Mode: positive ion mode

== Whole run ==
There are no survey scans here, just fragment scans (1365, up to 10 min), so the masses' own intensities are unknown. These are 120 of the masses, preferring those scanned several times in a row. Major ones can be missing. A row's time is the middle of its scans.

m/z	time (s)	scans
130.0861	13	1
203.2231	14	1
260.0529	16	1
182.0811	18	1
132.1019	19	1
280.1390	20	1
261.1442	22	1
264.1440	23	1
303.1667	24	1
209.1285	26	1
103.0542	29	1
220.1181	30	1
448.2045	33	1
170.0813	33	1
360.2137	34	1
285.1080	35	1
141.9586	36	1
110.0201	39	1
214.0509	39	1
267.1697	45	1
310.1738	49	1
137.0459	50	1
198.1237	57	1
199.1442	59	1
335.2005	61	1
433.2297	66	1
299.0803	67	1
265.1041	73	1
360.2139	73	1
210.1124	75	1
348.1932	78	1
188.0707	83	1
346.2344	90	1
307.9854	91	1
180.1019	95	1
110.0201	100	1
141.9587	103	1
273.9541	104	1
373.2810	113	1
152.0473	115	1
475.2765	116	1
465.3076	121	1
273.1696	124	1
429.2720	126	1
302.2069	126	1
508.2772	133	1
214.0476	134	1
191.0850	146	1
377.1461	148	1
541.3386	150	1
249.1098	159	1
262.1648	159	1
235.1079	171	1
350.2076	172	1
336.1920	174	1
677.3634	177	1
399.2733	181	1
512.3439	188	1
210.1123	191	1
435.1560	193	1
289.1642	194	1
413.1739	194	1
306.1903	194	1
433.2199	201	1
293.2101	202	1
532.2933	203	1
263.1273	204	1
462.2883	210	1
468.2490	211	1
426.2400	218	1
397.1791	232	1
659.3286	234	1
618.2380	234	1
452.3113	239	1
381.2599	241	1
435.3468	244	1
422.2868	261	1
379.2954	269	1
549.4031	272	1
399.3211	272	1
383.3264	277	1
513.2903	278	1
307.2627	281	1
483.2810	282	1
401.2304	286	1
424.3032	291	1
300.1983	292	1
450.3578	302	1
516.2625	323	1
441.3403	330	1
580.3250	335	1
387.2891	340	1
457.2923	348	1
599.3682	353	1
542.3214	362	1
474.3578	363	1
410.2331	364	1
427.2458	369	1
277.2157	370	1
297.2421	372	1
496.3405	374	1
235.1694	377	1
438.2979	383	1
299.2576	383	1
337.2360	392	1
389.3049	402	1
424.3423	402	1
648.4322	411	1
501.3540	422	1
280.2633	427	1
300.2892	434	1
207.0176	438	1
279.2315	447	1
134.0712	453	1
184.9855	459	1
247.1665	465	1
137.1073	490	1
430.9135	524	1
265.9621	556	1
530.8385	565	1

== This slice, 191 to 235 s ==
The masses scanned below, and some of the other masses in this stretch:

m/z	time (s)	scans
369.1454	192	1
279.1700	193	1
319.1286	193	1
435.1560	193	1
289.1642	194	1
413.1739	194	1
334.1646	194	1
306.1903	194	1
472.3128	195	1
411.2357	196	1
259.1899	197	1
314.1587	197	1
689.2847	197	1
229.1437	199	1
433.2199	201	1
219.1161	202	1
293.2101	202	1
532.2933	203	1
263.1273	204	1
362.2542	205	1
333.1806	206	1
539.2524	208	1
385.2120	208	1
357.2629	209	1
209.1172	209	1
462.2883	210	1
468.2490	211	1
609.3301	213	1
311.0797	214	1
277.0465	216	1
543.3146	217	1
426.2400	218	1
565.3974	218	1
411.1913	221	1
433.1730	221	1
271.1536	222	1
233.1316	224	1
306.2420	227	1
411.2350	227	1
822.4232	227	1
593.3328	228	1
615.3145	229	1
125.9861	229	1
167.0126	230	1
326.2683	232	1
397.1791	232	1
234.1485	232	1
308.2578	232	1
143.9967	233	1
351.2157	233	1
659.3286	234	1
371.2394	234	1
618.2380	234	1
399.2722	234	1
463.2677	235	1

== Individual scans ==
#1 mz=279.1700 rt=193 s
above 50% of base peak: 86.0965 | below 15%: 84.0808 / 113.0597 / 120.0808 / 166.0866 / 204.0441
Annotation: H-Leu-Phe-OH, C15H22N2O3, [M+H]+, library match (level 2). SMILES c1(CC(NC(=O)C(N)CC(C)C)C(=O)O)ccccc1 Isomers are not excluded. Compound class: Organic acids and derivatives > Carboxylic acids and derivatives.
Annotated peaks:
- m/z 86.0965 C5H12N+
- m/z 120.0808 C8H10N+
- m/z 166.0866 C9H12NO2+

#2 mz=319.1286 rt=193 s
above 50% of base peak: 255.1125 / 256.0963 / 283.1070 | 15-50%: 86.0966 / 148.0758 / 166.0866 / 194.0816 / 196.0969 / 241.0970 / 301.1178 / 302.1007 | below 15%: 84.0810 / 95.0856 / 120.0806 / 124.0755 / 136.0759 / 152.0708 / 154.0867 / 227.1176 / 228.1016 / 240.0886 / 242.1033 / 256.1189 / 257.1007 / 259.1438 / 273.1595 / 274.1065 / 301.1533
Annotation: Likely formula C16H18N2O5 ([M+H]+, ion C16H19N2O5+). Estimated probability 0.89.
Annotated peaks:
- m/z 84.0810 C5H10N+
- m/z 86.0966 C5H12N+
- m/z 95.0856 C7H11+
- m/z 120.0806 C8H10N+
- m/z 124.0755 C7H10NO+
- m/z 136.0759 C8H10NO+
- m/z 148.0758 C9H10NO+
- m/z 152.0708 C8H10NO2+
- m/z 154.0867 C8H12NO2+
- m/z 166.0866 C9H12NO2+
- m/z 194.0816 C10H12NO3+
- m/z 196.0969 C10H14NO3+
- m/z 227.1176 C14H15N2O+ (loss of C2H4O4)
- m/z 228.1016 C14H14NO2+ (loss of C2H5NO3)
- m/z 241.0970 C14H13N2O2+ (loss of C2H6O3)
- m/z 255.1125 C15H15N2O2+ (loss of CH2O2 + H2O)
- m/z 256.0963 C15H14NO3+ (loss of CH5NO2)
- m/z 274.1065 C15H16NO4+ (loss of CH3NO)
- m/z 283.1070 C16H15N2O3+ (loss of 2 H2O)
- m/z 301.1178 C16H17N2O4+ (loss of H2O)
Structure candidates for C16H18N2O5 [M+H]+, most likely first:
- C=CC1=C(C)C(=O)NC1(O)C=C1NC(=O)C(CCC(=O)O)=C1C 0.10
- C=CC1=C(C)C(O)(C=C2NC(=O)C(CCC(=O)O)=C2C)NC1=O 0.04
- other 0.86

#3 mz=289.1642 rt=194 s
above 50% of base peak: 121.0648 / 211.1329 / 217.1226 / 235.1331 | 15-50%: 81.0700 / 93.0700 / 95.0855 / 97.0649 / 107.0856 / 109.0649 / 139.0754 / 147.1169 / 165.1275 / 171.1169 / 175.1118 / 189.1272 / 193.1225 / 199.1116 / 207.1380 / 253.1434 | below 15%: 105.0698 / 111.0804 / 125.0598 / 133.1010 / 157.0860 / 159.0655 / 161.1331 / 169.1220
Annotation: Likely formula C14H24O6 ([M+H]+, ion C14H25O6+). Estimated probability 0.99.
Annotated peaks:
- m/z 81.0700 C6H9+
- m/z 93.0700 C7H9+
- m/z 95.0855 C7H11+
- m/z 97.0649 C6H9O+
- m/z 105.0698 C8H9+
- m/z 107.0856 C8H11+
- m/z 109.0649 C7H9O+
- m/z 111.0804 C7H11O+
- m/z 121.0648 C8H9O+
- m/z 125.0598 C7H9O2+
- m/z 133.1010 C10H13+
- m/z 139.0754 C8H11O2+
- m/z 147.1169 C11H15+
- m/z 157.0860 C8H13O3+
- m/z 159.0655 C7H11O4+
- m/z 161.1331 C12H17+
- m/z 165.1275 C11H17O+
- m/z 169.1220 C10H17O2+
- m/z 171.1169 C13H15+
- m/z 175.1118 C12H15O+
- m/z 189.1272 C13H17O+
- m/z 193.1225 C12H17O2+
- m/z 199.1116 C14H15O+
- m/z 207.1380 C13H19O2+
- m/z 211.1329 C12H19O3+ (loss of C2H6O3)
- m/z 217.1226 C14H17O2+
- m/z 235.1331 C14H19O3+ (loss of 3 H2O)
- m/z 253.1434 C14H21O4+ (loss of 2 H2O)
Structure candidates for C14H24O6 [M+H]+, most likely first:
- 3,10-dihydroxy-4,9-dimethyldodec-6-enedioic acid, CC(CC=CCC(C)C(O)CC(=O)O)C(O)CC(=O)O 0.30
- other 0.70

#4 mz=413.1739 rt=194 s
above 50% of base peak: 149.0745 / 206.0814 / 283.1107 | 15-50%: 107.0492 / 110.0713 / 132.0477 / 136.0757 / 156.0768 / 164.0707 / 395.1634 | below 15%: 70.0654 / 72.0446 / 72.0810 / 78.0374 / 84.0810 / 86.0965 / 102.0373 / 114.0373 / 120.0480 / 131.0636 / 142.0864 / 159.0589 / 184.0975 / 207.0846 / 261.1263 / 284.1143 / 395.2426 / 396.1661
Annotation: Likely formula C19H28N2O6S ([M+H]+, ion C19H29N2O6S+). Estimated probability 0.98. Likely class: Carboxylic acids and derivatives.
Annotated peaks:
- m/z 70.0654 C4H8N+
- m/z 72.0446 C3H6NO+
- m/z 72.0810 C4H10N+
- m/z 78.0374 C2H8NS+
- m/z 84.0810 C5H10N+
- m/z 86.0965 C5H12N+
- m/z 102.0373 C4H8NS+
- m/z 107.0492 C7H7O+
- m/z 114.0373 C5H8NS+
- m/z 120.0480 C4H10NOS+
- m/z 131.0636 C5H11N2S+
- m/z 132.0477 C5H10NOS+
- m/z 136.0757 C8H10NO+
- m/z 142.0864 C7H12NO2+
- m/z 149.0745 C5H13N2OS+
- m/z 159.0589 C6H11N2OS+
- m/z 164.0707 C9H10NO2+
- m/z 184.0975 C9H14NO3+
- m/z 206.0814 C11H12NO3+
- m/z 261.1263 C11H21N2O3S+
- m/z 283.1107 C13H19N2O3S+
- m/z 395.1634 C19H27N2O5S+ (loss of H2O)
Structure candidates for C19H28N2O6S [M+H]+, most likely first:
- CC(C)(CO)C(O)C(=O)NCCC(=O)NCCSC(=O)Cc1ccc(O)cc1 (in silico) 0.18
- other 0.82

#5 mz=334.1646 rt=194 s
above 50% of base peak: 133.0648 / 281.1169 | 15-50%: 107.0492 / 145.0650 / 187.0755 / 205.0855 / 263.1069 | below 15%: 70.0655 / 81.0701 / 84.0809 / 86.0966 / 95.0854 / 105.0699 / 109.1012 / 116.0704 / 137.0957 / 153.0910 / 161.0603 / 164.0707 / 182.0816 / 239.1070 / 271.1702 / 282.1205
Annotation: Likely formula C18H20O5 ([M+NH4]+, ion C18H24NO5+). Estimated probability 0.94.
Annotated peaks:
- m/z 81.0701 C6H9+
- m/z 95.0854 C7H11+
- m/z 105.0699 C8H9+
- m/z 107.0492 C7H7O+
- m/z 109.1012 C8H13+
- m/z 133.0648 C9H9O+
- m/z 137.0957 C9H13O+
- m/z 145.0650 C10H9O+
- m/z 153.0910 C9H13O2+
- m/z 161.0603 C10H9O2+
- m/z 164.0707 C9H10NO2+
- m/z 182.0816 C9H12NO3+
- m/z 187.0755 C12H11O2+
- m/z 205.0855 C12H13O3+
- m/z 239.1070 C16H15O2+
- m/z 263.1069 C18H15O2+
- m/z 281.1169 C18H17O3+ (loss of 2 H2O + NH3)

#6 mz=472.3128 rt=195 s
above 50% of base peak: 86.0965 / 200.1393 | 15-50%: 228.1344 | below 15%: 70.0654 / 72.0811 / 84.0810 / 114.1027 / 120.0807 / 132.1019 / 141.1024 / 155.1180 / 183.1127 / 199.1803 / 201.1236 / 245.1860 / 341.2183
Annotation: Likely formula C22H41N5O6 ([M+H]+, ion C22H42N5O6+). Estimated probability 0.90.
Annotated peaks:
- m/z 70.0654 C4H8N+
- m/z 72.0811 C4H10N+
- m/z 84.0810 C5H10N+
- m/z 86.0965 C5H12N+
- m/z 114.1027 C5H12N3+
- m/z 120.0807 C8H10N+
- m/z 132.1019 C6H14NO2+
- m/z 141.1024 C7H13N2O+
- m/z 155.1180 C8H15N2O+
- m/z 183.1127 C9H15N2O2+
- m/z 199.1803 C11H23N2O+
- m/z 200.1393 C9H18N3O2+
- m/z 201.1236 C9H17N2O3+
- m/z 228.1344 C10H18N3O3+
- m/z 245.1860 C12H25N2O3+
- m/z 341.2183 C16H29N4O4+

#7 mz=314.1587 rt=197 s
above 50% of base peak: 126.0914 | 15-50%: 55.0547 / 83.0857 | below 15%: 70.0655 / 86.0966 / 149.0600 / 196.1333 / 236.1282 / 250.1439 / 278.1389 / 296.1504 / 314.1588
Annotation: The ion is C15H24NO6+. Estimated probability 0.97. Likely class: Carboxylic acids and derivatives.
Annotated peaks:
- m/z 55.0547 C4H7+
- m/z 70.0655 C4H8N+
- m/z 83.0857 C6H11+
- m/z 86.0966 C5H12N+
- m/z 126.0914 C7H12NO+
- m/z 149.0600 C9H9O2+
- m/z 196.1333 C11H18NO2+
- m/z 236.1282 C13H18NO3+ (loss of C2H6O3)
- m/z 250.1439 C14H20NO3+ (loss of CH2O2 + H2O)
- m/z 278.1389 C15H20NO4+ (loss of 2 H2O)
- m/z 296.1504 C15H22NO5+ (loss of H2O)
- m/z 314.1588 C15H24NO6+ precursor

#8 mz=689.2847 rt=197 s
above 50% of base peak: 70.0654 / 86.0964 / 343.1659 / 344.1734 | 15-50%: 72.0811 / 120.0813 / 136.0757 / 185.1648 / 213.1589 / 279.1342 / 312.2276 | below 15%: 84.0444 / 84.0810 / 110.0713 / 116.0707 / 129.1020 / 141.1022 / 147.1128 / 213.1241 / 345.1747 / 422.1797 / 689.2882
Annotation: The ion is best explained as C22H50N4O18P+.
Annotated peaks:
- m/z 70.0654 C4H8N+
- m/z 72.0811 C4H10N+
- m/z 84.0444 C4H6NO+
- m/z 84.0810 C5H10N+
- m/z 86.0964 C5H12N+
- m/z 110.0713 C5H8N3+
- m/z 116.0707 C5H10NO2+
- m/z 120.0813 C8H10N+
- m/z 129.1020 C6H13N2O+
- m/z 136.0757 C8H10NO+
- m/z 141.1022 C7H13N2O+
- m/z 147.1128 C6H15N2O2+
- m/z 185.1648 C10H21N2O+
- m/z 213.1589 C11H21N2O2+
- m/z 279.1342 C14H19N2O4+
- m/z 312.2276 C16H30N3O3+
- m/z 344.1734 C15H27N3O4P+
- m/z 422.1797 C14H33NO11P+
- m/z 689.2882 C22H50N4O18P+ precursor

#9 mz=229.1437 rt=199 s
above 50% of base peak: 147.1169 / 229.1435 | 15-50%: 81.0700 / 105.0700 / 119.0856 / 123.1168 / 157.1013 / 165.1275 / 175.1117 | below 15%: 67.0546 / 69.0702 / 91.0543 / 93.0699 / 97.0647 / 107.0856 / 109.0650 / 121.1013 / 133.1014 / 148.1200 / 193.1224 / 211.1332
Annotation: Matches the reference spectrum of FA 12:2;O2: C12H20O4, ion [M+H]+. Class: fatty acid.
Annotated peaks:
- m/z 67.0546 C5H7+
- m/z 69.0702 C5H9+
- m/z 81.0700 C6H9+
- m/z 91.0543 C7H7+
- m/z 93.0699 C7H9+
- m/z 97.0647 C6H9O+
- m/z 105.0700 C8H9+
- m/z 107.0856 C8H11+
- m/z 109.0650 C7H9O+
- m/z 119.0856 C9H11+
- m/z 121.1013 C9H13+
- m/z 123.1168 C9H15+
- m/z 133.1014 C10H13+
- m/z 147.1169 C11H15+
- m/z 157.1013 C12H13+
- m/z 165.1275 C11H17O+ (loss of CH2O2 + H2O)
- m/z 175.1117 C12H15O+ (loss of 3 H2O)
- m/z 193.1224 C12H17O2+ (loss of 2 H2O)
- m/z 229.1435 C12H21O4+ precursor

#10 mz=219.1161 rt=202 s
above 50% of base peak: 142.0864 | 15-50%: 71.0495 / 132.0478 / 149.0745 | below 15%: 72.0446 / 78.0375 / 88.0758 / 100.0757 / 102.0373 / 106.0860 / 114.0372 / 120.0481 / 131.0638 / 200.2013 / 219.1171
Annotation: Likely formula C9H18N2O2S ([M+H]+, ion C9H19N2O2S+). Estimated probability 0.98. Likely class: Carboxylic acids and derivatives.
Annotated peaks:
- m/z 71.0495 C4H7O+
- m/z 72.0446 C3H6NO+
- m/z 78.0375 C2H8NS+
- m/z 88.0758 C4H10NO+
- m/z 100.0757 C5H10NO+
- m/z 102.0373 C4H8NS+
- m/z 106.0860 C4H12NO2+
- m/z 114.0372 C5H8NS+
- m/z 120.0481 C4H10NOS+ (loss of C5H9NO)
- m/z 131.0638 C5H11N2S+ (loss of C4H8O2)
- m/z 132.0478 C5H10NOS+ (loss of C4H9NO)
- m/z 142.0864 C7H12NO2+ (loss of C2H7NS)
- m/z 149.0745 C5H13N2OS+ (loss of C4H6O)
- m/z 219.1171 C9H19N2O2S+ precursor
Structure candidates for C9H18N2O2S [M+H]+, most likely first:
- CC(C)C(=O)NCCC(=O)NCCS (in silico) 0.16
- N-[3-oxo-3-(2-sulfanylethylamino)propyl]butanamide, CCCC(=O)NCCC(=O)NCCS 0.08
- other 0.76

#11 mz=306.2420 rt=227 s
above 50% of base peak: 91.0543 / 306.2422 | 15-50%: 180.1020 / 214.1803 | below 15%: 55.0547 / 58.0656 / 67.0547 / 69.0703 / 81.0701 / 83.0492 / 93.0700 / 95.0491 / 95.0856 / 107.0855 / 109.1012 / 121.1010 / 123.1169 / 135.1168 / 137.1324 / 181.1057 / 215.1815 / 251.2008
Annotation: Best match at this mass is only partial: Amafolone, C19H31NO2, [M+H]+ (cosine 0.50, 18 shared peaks). Candidate ion formulas, none certain: C19H32NO2+, score 0.85. Assuming C19H32NO2+: peaks explained: 251.2008 C16H27O2+, 214.1803 C12H24NO2+, 180.1020 C10H14NO2+, 137.1324 C10H17+, 135.1168 C10H15+, 123.1169 C9H15+, 121.1010 C9H13+, 109.1012 C8H13+, 107.0855 C8H11+, 95.0856 C7H11+, 95.0491 C6H7O+, 93.0700 C7H9+, 91.0543 C7H7+, 83.0492 C5H7O+, 81.0701 C6H9+, 69.0703 C5H9+, 67.0547 C5H7+, 55.0547 C4H7+.

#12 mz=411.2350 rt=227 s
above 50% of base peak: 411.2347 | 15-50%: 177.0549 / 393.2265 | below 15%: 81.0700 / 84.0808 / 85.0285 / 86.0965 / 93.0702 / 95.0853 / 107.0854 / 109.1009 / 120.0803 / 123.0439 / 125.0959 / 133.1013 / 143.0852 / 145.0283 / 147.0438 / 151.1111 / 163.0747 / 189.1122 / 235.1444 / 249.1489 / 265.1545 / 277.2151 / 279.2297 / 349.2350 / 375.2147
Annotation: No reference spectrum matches. Formula: undetermined. Mass differences fit H2O to 393.2265, 2 H2O to 375.2147. Small ions: 143.0852 C11H11+, 133.1013 C10H13+, 120.0803 C8H10N+, 109.1009 C8H13+, 107.0854 C8H11+, 95.0853 C7H11+, 93.0702 C7H9+, 86.0965 C5H12N+, 85.0285 C4H5O2+, 84.0808 C5H10N+, 81.0700 C6H9+.

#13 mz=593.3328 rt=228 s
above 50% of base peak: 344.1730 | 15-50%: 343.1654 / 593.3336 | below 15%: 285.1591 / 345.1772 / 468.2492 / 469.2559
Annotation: Likely formula C33H44N4O6 ([M+H]+, ion C33H45N4O6+). Estimated probability 0.74. Likely class: Tetrapyrroles and derivatives.
Annotated peaks:
- m/z 285.1591 C17H21N2O2+
- m/z 343.1654 C19H23N2O4+
- m/z 344.1730 C19H24N2O4+•
- m/z 468.2492 C26H34N3O5+
- m/z 593.3336 C33H45N4O6+ precursor
Structure candidates for C33H44N4O6 [M+H]+, most likely first:
- CCC1=C(C)C(Cc2[nH]c(C=C3N=C(CC4NC(=O)C(C)C4CC)C(C)=C3CCC(=O)O)c(CCC(=O)O)c2C)NC1=O (in silico) 0.16
- other 0.84

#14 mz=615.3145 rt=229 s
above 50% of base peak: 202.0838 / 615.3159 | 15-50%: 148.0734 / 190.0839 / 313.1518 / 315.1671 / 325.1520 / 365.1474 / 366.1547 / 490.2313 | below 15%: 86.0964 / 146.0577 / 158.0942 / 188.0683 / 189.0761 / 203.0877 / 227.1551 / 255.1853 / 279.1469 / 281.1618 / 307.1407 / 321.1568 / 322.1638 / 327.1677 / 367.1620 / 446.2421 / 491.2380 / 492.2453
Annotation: Appears at about the same time as scan 13, and together they fit one molecule, C33H44N4O6, as [M+H]+ there and [M+Na]+ here. Tentatively Urobilinogen, CCC1=C(C)C(Cc2[nH]c(Cc3[nH]c(CC4NC(=O)C(C)=C4CC)c(C)c3CCC(=O)O)c(CCC(=O)O)c2C)NC1=O (C33H44N4O6, [M+Na]+). Estimated probability 0.64. Likely class: Tetrapyrroles and derivatives.
Annotated peaks:
- m/z 86.0964 C5H12N+
- m/z 146.0577 C7H9NNaO+
- m/z 148.0734 C7H11NNaO+
- m/z 158.0942 C9H13NNa+
- m/z 188.0683 C9H11NNaO2+
- m/z 189.0761 C8H13O5+
- m/z 190.0839 C9H13NNaO2+
- m/z 202.0838 C10H13NNaO2+
- m/z 227.1551 C15H19N2+
- m/z 255.1853 C17H23N2+
- m/z 490.2313 C26H33N3NaO5+
- m/z 491.2380 C26H34N3NaO5+•
- m/z 492.2453 C26H35N3NaO5+
- m/z 615.3159 C33H44N4NaO6+ precursor
Structure candidates for C33H44N4O6 [M+Na]+, most likely first:
- Urobilinogen, CCC1=C(C)C(Cc2[nH]c(Cc3[nH]c(CC4NC(=O)C(C)=C4CC)c(C)c3CCC(=O)O)c(CCC(=O)O)c2C)NC1=O 0.64
- CCC1=C(C)C(Cc2[nH]c(Cc3[nH]c(CC4NC(=O)C(CC)=C4C)c(C)c3CCC(=O)O)c(CCC(=O)O)c2C)NC1=O 0.04
- other 0.32

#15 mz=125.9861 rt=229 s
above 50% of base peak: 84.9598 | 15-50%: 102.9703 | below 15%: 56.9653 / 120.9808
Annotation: Reads as calcium adduct ion (CaC3H4NO2+). Estimated probability 0.65.

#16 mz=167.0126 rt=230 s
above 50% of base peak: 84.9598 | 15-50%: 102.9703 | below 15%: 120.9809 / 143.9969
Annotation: Likely inorganic or metal-containing ion. Estimated probability 0.80.

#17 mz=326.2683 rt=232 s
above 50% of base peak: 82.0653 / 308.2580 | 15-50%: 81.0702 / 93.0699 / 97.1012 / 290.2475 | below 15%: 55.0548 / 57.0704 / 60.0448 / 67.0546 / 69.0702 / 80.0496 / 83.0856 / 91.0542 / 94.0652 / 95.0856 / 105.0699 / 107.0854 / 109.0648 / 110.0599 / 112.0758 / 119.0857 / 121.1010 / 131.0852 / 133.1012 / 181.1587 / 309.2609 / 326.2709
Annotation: A weak lead: SPB 19:3;O3, C19H35NO3, [M+H]+. Estimated probability 0.74.
Annotated peaks:
- m/z 55.0548 C4H7+
- m/z 57.0704 C4H9+
- m/z 60.0448 C2H6NO+
- m/z 67.0546 C5H7+
- m/z 69.0702 C5H9+
- m/z 80.0496 C5H6N+
- m/z 81.0702 C6H9+
- m/z 82.0653 C5H8N+
- m/z 83.0856 C6H11+
- m/z 91.0542 C7H7+
- m/z 93.0699 C7H9+
- m/z 94.0652 C6H8N+
- m/z 95.0856 C7H11+
- m/z 97.1012 C7H13+
- m/z 105.0699 C8H9+
- m/z 107.0854 C8H11+
- m/z 109.0648 C7H9O+
- m/z 110.0599 C6H8NO+
- m/z 112.0758 C6H10NO+
- m/z 119.0857 C9H11+
- m/z 121.1010 C9H13+
- m/z 131.0852 C10H11+
- m/z 133.1012 C10H13+
- m/z 181.1587 C12H21O+
- m/z 290.2475 C19H32NO+ (loss of 2 H2O)
- m/z 308.2580 C19H34NO2+ (loss of H2O)
- m/z 326.2709 C19H36NO3+ precursor

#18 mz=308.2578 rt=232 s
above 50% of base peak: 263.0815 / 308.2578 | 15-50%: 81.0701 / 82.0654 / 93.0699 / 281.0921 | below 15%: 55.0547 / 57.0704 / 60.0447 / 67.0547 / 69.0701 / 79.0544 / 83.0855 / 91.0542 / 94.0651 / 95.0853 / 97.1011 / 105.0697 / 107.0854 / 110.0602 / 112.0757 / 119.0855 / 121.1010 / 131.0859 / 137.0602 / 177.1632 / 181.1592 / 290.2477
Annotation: Comes out with scan 17, and the two masses fit one molecule, C19H35NO3, as [M+H]+ there and [M+H-H2O]+ here. So this ion is probably C19H34NO2+.
Annotated peaks:
- m/z 55.0547 C4H7+
- m/z 57.0704 C4H9+
- m/z 67.0547 C5H7+
- m/z 69.0701 C5H9+
- m/z 79.0544 C6H7+
- m/z 81.0701 C6H9+
- m/z 83.0855 C6H11+
- m/z 91.0542 C7H7+
- m/z 93.0699 C7H9+
- m/z 95.0853 C7H11+
- m/z 97.1011 C7H13+
- m/z 105.0697 C8H9+
- m/z 107.0854 C8H11+
- m/z 119.0855 C9H11+
- m/z 121.1010 C9H13+
- m/z 131.0859 C10H11+
- m/z 137.0602 C8H9O2+
- m/z 177.1632 C13H21+
- m/z 181.1592 C12H21O+
- m/z 290.2477 C19H32NO+ (loss of H2O)
- m/z 308.2578 C19H34NO2+ precursor

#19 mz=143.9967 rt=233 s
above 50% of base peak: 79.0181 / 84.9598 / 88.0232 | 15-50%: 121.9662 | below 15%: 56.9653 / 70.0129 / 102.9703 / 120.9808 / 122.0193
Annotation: Likely inorganic or metal-containing ion. This scan alone may not settle the call. Estimated probability 0.78.

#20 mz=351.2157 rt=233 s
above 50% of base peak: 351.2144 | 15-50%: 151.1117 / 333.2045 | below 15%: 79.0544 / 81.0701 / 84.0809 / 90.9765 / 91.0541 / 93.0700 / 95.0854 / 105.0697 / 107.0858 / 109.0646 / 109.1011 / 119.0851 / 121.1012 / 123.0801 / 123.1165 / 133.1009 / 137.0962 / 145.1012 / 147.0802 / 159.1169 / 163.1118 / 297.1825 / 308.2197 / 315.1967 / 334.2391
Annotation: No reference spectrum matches. Formula: undetermined. Mass differences fit H2O to 333.2045. Small ions: 159.1169 C12H15+, 145.1012 C11H13+, 133.1009 C10H13+, 123.1165 C9H15+, 121.1012 C9H13+, 119.0851 C9H11+, 109.1011 C8H13+, 107.0858 C8H11+, 105.0697 C8H9+, 95.0854 C7H11+, 93.0700 C7H9+, 91.0541 C7H7+, 84.0809 C5H10N+, 81.0701 C6H9+, 79.0544 C6H7+. Possible markers: 91.0541 (benzyl or tropylium), 84.0809 (lysine or pipecolate immonium).

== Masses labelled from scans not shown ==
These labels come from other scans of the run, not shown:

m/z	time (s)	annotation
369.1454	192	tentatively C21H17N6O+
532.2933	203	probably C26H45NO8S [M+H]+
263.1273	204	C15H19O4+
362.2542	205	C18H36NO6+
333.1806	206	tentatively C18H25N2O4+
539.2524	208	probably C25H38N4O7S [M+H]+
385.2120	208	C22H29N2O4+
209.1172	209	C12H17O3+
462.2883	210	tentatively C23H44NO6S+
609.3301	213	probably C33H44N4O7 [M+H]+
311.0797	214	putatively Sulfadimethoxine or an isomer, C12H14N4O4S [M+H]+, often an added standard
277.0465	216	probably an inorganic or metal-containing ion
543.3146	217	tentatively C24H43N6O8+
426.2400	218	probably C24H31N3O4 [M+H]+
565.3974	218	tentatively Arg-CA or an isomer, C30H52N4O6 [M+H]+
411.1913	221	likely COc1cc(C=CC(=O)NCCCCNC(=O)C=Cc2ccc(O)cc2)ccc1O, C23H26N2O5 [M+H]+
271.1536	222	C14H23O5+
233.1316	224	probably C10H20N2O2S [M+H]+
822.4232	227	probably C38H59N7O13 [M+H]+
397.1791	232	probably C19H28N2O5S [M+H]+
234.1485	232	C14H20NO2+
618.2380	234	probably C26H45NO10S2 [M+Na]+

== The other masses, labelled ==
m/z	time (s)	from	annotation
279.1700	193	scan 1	putatively H-Leu-Phe-OH or an isomer, C15H22N2O3 [M+H]+
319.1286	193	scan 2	probably C16H18N2O5 [M+H]+
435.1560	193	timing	probably [M+Na]+ of the molecule that gives 413.1739 (C19H28N2O6S)
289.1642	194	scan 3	probably C14H24O6 [M+H]+
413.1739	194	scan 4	probably C19H28N2O6S [M+H]+
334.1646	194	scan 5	probably C18H20O5 [M+NH4]+
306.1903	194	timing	probably [M+NH4]+ of the molecule that gives 289.1642 (C14H24O6)
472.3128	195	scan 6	probably C22H41N5O6 [M+H]+
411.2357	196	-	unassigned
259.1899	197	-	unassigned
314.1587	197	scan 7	C15H24NO6+
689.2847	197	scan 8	C22H50N4O18P+
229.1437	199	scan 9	putatively FA 12:2;O2, C12H20O4 [M+H]+
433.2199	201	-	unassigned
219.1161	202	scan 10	probably C9H18N2O2S [M+H]+
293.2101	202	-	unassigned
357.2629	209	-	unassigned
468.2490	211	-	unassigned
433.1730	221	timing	probably [M+Na]+ of the molecule that gives 411.1913 (C23H26N2O5)
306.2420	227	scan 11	unassigned
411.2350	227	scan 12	unassigned
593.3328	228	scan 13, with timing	probably [M+H]+ of the molecule that gives 615.3145 (tentatively Urobilinogen)
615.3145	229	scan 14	tentatively Urobilinogen, C33H44N4O6 [M+Na]+
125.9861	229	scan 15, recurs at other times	probably a calcium adduct ion (perhaps background, or a peak's tail)
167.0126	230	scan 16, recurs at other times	probably an inorganic or metal-containing ion (perhaps background, or a peak's tail)
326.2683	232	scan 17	tentatively SPB 19:3;O3, C19H35NO3 [M+H]+
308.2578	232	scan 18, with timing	probably [M+H-H2O]+ of the molecule that gives 326.2683 (tentatively SPB 19:3;O3)
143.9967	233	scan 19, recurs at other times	probably an inorganic or metal-containing ion (perhaps background, or a peak's tail)
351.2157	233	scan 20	unassigned
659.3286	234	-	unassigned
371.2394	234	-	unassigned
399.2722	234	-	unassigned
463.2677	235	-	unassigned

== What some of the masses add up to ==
- At 194 s, 2 masses probably come from one molecule, C14H24O6: 289.1642 [M+H]+ and 306.1903 [M+NH4]+.
- At 194 s, 2 masses probably come from one molecule, C19H28N2O6S: 413.1739 [M+H]+ and 435.1560 [M+Na]+.
- At 221 s, 2 masses probably come from one molecule, likely COc1cc(C=CC(=O)NCCCCNC(=O)C=Cc2ccc(O)cc2)ccc1O (C23H26N2O5): 411.1913 [M+H]+ and 433.1730 [M+Na]+.
- At 229 s, 2 masses probably come from one molecule, tentatively Urobilinogen (C33H44N4O6): 615.3145 [M+Na]+ and 593.3328 [M+H]+.
- At 232 s, 2 masses probably come from one molecule, tentatively SPB 19:3;O3 (C19H35NO3): 326.2683 [M+H]+ and 308.2578 [M+H-H2O]+.